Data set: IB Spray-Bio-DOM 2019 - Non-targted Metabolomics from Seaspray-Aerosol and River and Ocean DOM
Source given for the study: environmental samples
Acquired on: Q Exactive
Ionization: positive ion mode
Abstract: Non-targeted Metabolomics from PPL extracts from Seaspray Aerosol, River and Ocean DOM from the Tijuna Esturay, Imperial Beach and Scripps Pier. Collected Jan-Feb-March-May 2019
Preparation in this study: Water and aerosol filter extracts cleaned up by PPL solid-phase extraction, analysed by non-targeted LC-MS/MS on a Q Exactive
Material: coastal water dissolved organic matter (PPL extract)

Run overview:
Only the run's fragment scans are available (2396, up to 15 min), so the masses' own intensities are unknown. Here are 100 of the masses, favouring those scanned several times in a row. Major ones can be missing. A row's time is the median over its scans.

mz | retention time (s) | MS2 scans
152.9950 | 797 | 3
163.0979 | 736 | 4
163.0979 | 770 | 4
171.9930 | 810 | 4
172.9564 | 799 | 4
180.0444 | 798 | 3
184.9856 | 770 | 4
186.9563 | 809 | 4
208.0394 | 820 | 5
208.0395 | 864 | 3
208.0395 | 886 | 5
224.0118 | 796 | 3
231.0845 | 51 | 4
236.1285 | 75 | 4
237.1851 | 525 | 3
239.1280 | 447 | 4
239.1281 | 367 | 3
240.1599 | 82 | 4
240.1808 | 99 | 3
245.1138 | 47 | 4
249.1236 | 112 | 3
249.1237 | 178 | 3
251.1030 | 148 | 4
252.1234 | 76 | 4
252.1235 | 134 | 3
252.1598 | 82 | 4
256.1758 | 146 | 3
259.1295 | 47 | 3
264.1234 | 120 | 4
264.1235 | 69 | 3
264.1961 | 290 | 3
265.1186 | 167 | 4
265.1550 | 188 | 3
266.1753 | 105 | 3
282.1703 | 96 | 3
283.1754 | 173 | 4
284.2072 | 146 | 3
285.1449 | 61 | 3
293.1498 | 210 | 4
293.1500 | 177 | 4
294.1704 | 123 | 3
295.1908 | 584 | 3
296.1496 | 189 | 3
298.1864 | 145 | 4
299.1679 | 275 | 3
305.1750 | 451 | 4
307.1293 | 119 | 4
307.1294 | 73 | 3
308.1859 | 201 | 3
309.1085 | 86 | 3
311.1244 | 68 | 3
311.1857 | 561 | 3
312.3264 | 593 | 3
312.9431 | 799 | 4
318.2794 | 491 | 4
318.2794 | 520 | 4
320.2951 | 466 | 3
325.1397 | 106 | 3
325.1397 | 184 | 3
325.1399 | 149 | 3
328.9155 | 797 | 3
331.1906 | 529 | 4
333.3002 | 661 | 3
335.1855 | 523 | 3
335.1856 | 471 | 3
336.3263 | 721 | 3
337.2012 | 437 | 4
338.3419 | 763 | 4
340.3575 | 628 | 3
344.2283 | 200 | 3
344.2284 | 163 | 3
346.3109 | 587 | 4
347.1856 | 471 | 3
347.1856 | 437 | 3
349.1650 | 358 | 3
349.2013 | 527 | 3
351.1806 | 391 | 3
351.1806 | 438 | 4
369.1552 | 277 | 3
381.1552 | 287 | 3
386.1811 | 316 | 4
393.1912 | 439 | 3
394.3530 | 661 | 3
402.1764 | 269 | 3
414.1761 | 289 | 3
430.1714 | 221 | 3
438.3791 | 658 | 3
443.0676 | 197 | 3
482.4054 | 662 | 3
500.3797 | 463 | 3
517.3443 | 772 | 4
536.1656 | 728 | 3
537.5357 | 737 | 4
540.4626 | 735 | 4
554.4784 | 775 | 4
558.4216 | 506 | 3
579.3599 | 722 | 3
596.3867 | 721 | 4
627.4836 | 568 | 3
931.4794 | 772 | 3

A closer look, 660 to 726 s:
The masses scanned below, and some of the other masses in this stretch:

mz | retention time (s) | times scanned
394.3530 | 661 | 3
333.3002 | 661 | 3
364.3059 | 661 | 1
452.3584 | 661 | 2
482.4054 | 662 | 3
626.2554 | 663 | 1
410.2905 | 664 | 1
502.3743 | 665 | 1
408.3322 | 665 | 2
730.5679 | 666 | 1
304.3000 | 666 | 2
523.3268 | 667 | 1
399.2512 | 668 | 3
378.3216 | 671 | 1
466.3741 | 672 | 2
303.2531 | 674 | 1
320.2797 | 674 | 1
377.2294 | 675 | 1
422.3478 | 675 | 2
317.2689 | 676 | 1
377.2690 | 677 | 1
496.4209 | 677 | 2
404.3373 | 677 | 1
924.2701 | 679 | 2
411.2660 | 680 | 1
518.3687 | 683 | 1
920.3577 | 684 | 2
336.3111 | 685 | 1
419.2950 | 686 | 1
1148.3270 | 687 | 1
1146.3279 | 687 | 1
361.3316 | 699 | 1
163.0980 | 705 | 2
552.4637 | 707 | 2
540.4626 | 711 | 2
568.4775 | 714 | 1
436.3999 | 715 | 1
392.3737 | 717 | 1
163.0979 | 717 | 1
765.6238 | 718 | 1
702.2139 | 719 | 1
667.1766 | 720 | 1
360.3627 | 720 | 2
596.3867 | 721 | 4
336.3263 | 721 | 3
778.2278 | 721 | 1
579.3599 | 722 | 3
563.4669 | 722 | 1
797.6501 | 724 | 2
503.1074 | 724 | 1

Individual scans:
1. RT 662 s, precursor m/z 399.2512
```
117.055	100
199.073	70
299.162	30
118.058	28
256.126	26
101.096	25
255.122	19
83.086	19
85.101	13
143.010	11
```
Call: [M+H]+ of C18H39O7P; a weak lead is Tri(butoxyethyl)phosphate, CCCCOCCOP(=O)(OCCOCCCC)OCCOCCCC or something close to it.
Possible structures for C18H39O7P [M+H]+ (probability): Tri(butoxyethyl)phosphate, CCCCOCCOP(=O)(OCCOCCCC)OCCOCCCC 13%; other 87%
Assigned peaks: 299.162 C12H28O6P+; 199.073 C6H16O5P+; 143.010 C2H8O5P+; 117.055 C5H9O3+; 101.096 C6H13O+; 85.101 C6H13+; 83.086 C6H11+

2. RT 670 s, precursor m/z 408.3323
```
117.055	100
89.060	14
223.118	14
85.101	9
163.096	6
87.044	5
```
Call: [M+NH4]+ of C21H42O6; probably methyl 2-[2-[2-(2-dodecoxyethoxy)ethoxy]ethoxy]acetate, CCCCCCCCCCCCOCCOCCOCCOCC(=O)OC or a near isomer. Class: Carboxylic acids and derivatives.
Assigned peaks: 223.118 C9H19O6+; 163.096 C7H15O4+; 117.055 C5H9O3+; 87.044 C4H7O2+; 85.101 C6H13+

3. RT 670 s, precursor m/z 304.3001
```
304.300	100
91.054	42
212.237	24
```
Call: Ion C21H38N+, likely [M]+ of C21H38N; structure open. Class: Benzene and substituted derivatives.
Assigned peaks: 304.300 precursor; 212.237 C14H30N+; 91.054 C7H7+

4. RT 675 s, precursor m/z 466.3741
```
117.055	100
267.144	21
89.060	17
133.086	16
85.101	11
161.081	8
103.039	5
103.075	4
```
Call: [M+NH4]+ of C24H48O7; a weak lead is CCCCCCCCCCCCCOCCOCCOCCOCCOCC(=O)OC or something close to it. Class: Carboxylic acids and derivatives.
Assigned peaks: 267.144 C11H23O7+; 161.081 C7H13O4+; 117.055 C5H9O3+; 103.075 C5H11O2+; 103.039 C4H7O3+; 85.101 C6H13+

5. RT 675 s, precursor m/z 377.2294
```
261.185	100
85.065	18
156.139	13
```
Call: Small ions: 156.139 C9H18NO+, 85.065 C5H9O+.

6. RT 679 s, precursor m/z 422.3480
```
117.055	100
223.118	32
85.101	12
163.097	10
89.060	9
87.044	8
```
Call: [M+NH4]+ of C22H44O6; a weak lead is methyl 2-[2-[2-(2-tridecoxyethoxy)ethoxy]ethoxy]acetate, CCCCCCCCCCCCCOCCOCCOCCOCC(=O)OC or something close to it. Class: Carboxylic acids and derivatives.
Assigned peaks: 223.118 C9H19O6+; 163.097 C7H15O4+; 117.055 C5H9O3+; 87.044 C4H7O2+; 85.101 C6H13+

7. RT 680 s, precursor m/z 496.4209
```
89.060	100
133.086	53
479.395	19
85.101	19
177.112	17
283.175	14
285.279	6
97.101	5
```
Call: [M+NH4]+ of C26H54O7; a weak lead is 3,6,9,12,15,18-Hexaoxadotriacontan-1-ol, CCCCCCCCCCCCCCOCCOCCOCCOCCOCCOCCO or something close to it. Class: Organooxygen compounds.
Possible structures for C26H54O7 [M+NH4]+ (probability): 3,6,9,12,15,18-Hexaoxadotriacontan-1-ol, CCCCCCCCCCCCCCOCCOCCOCCOCCOCCOCCO 46%; other 54%
Assigned peaks: 479.395 C26H55O7+; 283.175 C12H27O7+; 97.101 C7H13+; 85.101 C6H13+

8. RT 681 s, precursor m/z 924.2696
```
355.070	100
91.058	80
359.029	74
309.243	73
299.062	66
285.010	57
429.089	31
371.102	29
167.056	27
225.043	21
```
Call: Reads as siloxane background ion.

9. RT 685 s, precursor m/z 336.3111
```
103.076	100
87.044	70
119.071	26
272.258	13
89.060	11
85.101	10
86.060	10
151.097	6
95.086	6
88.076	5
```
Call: Tentative composition C18H42NO4+.
Assigned peaks: 272.258 C16H34NO2+; 151.097 C6H15O4+; 119.071 C5H11O3+; 103.076 C5H11O2+; 95.086 C7H11+; 87.044 C4H7O2+; 85.101 C6H13+

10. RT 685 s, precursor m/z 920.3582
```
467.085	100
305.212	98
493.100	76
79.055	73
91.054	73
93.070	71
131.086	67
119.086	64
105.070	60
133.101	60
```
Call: Small ions: 133.101 C10H13+, 131.086 C10H11+, 119.086 C9H11+, 105.070 C8H9+, 93.070 C7H9+, 91.054 C7H7+, 79.055 C6H7+. Commonly read as 91.054 (benzyl or tropylium), though other structures fit.

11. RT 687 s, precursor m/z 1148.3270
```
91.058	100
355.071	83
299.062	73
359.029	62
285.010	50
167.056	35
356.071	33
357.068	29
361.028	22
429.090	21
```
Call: Reads as siloxane background ion.

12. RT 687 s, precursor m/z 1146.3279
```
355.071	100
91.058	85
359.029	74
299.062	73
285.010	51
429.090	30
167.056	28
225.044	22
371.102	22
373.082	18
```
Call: Reads as siloxane background ion.

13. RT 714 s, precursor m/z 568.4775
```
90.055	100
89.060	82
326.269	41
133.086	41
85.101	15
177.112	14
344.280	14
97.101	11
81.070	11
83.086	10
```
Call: Tentative composition C30H66NO8+.
Assigned peaks: 97.101 C7H13+; 85.101 C6H13+; 83.086 C6H11+; 81.070 C6H9+

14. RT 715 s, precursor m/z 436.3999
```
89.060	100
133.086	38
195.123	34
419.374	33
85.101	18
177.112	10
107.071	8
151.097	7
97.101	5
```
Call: [M+NH4]+ of C24H50O5; probably 2-[2-[2-(2-hexadecoxyethoxy)ethoxy]ethoxy]ethanol, CCCCCCCCCCCCCCCCOCCOCCOCCOCCO or a near isomer. Class: Organooxygen compounds.
Assigned peaks: 419.374 C24H51O5+; 195.123 C8H19O5+; 151.097 C6H15O4+; 107.071 C4H11O3+; 97.101 C7H13+; 85.101 C6H13+

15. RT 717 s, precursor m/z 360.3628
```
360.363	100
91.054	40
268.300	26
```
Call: [M]+ of C25H46N: Cetalkonium, CCCCCCCCCCCCCCCC[N+](C)(C)Cc1ccccc1, or an isomer much like it. Class: Benzene and substituted derivatives.
Assigned peaks: 360.363 precursor; 268.300 C18H38N+; 91.054 C7H7+

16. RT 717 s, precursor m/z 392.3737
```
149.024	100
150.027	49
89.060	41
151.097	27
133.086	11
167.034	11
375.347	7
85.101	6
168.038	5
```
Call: Tentative composition C22H50NO4+.

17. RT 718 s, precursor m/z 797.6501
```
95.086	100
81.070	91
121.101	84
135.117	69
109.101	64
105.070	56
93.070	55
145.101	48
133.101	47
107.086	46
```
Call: Small ions: 145.101 C11H13+, 135.117 C10H15+, 133.101 C10H13+, 121.101 C9H13+, 109.101 C8H13+, 107.086 C8H11+, 105.070 C8H9+, 95.086 C7H11+, 93.070 C7H9+, 81.070 C6H9+.

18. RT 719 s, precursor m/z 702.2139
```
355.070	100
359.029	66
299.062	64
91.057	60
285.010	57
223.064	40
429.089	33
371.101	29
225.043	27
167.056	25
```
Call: Reads as siloxane background ion.

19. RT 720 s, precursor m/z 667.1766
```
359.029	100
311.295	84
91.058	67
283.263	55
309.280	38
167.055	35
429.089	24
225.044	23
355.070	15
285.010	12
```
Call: Reads as siloxane background ion.

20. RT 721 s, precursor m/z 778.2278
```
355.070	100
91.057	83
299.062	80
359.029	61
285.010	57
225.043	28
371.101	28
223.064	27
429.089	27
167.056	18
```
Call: Reads as siloxane background ion.

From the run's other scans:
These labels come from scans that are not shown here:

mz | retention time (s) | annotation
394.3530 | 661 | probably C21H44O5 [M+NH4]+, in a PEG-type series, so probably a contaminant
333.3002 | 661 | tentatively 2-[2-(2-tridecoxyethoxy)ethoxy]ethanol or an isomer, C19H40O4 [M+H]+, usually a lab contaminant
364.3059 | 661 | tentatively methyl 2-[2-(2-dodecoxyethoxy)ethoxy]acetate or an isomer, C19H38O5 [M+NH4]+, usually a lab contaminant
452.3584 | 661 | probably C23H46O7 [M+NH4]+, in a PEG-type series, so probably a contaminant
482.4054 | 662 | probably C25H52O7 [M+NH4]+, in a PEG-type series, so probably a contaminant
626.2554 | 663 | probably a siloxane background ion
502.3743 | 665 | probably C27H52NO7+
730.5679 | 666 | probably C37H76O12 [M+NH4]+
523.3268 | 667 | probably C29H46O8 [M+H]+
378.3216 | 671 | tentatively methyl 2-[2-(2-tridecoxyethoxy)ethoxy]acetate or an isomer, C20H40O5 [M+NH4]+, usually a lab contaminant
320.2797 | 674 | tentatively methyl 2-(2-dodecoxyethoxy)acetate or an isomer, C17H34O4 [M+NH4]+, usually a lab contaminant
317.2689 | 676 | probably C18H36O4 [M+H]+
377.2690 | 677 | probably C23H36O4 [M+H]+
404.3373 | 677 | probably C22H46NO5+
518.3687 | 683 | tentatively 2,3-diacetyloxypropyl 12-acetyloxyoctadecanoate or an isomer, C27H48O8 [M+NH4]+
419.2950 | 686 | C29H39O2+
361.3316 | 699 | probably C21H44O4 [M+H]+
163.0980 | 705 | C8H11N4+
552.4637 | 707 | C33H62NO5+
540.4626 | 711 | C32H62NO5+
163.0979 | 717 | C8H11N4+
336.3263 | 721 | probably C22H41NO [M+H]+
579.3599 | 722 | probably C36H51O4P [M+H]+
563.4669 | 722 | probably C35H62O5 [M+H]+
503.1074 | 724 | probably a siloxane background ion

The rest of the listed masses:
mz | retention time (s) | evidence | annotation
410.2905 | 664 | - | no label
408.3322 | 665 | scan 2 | likely methyl 2-[2-[2-(2-dodecoxyethoxy)ethoxy]ethoxy]acetate or an isomer, C21H42O6 [M+NH4]+, usually a lab contaminant
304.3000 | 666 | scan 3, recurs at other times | probably C21H38N [M]+ (perhaps background, or a peak's tail)
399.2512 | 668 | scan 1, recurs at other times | tentatively Tri(butoxyethyl)phosphate or an isomer, C18H39O7P [M+H]+, usually a lab contaminant (perhaps background, or a peak's tail)
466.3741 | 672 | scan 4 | tentatively CCCCCCCCCCCCCOCCOCCOCCOCCOCC(=O)OC or an isomer, C24H48O7 [M+NH4]+, usually a lab contaminant
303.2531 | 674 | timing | probably [M+H]+ of the molecule that gives 320.2797 (tentatively methyl 2-(2-dodecoxyethoxy)acetate or an isomer), usually a lab contaminant
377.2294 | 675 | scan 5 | no label
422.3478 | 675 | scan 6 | tentatively methyl 2-[2-[2-(2-tridecoxyethoxy)ethoxy]ethoxy]acetate or an isomer, C22H44O6 [M+NH4]+, usually a lab contaminant
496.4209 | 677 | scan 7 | tentatively 3,6,9,12,15,18-Hexaoxadotriacontan-1-ol or an isomer, C26H54O7 [M+NH4]+, usually a lab contaminant
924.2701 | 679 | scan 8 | probably a siloxane background ion
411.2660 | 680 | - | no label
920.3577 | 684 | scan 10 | no label
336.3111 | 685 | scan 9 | tentatively C18H42NO4+, in a PEG-type series, so probably a contaminant
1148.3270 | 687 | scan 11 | probably a siloxane background ion
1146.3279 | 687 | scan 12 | probably a siloxane background ion
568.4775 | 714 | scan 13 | tentatively C30H66NO8+, in a PEG-type series, so probably a contaminant
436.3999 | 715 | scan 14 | likely 2-[2-[2-(2-hexadecoxyethoxy)ethoxy]ethoxy]ethanol or an isomer, C24H50O5 [M+NH4]+, usually a lab contaminant
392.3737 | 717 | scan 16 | tentatively C22H50NO4+, in a PEG-type series, so probably a contaminant
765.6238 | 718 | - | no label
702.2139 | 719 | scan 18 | probably a siloxane background ion
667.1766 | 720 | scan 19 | probably a siloxane background ion
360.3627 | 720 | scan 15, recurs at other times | Cetalkonium or an isomer, C25H46N [M]+, usually a lab contaminant (perhaps background, or a peak's tail)
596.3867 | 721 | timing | probably [M+NH4]+ of the molecule that gives 579.3599 (C36H51O4P)
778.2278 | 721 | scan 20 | probably a siloxane background ion
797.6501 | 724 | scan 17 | no label

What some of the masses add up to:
- At 674 s, 2 masses probably come from one molecule, tentatively methyl 2-(2-dodecoxyethoxy)acetate or an isomer (C17H34O4), usually a lab contaminant: 320.2797 [M+NH4]+ and 303.2531 [M+H]+.
- At 722 s, 2 masses probably come from one molecule, C36H51O4P: 579.3599 [M+H]+ and 596.3867 [M+NH4]+.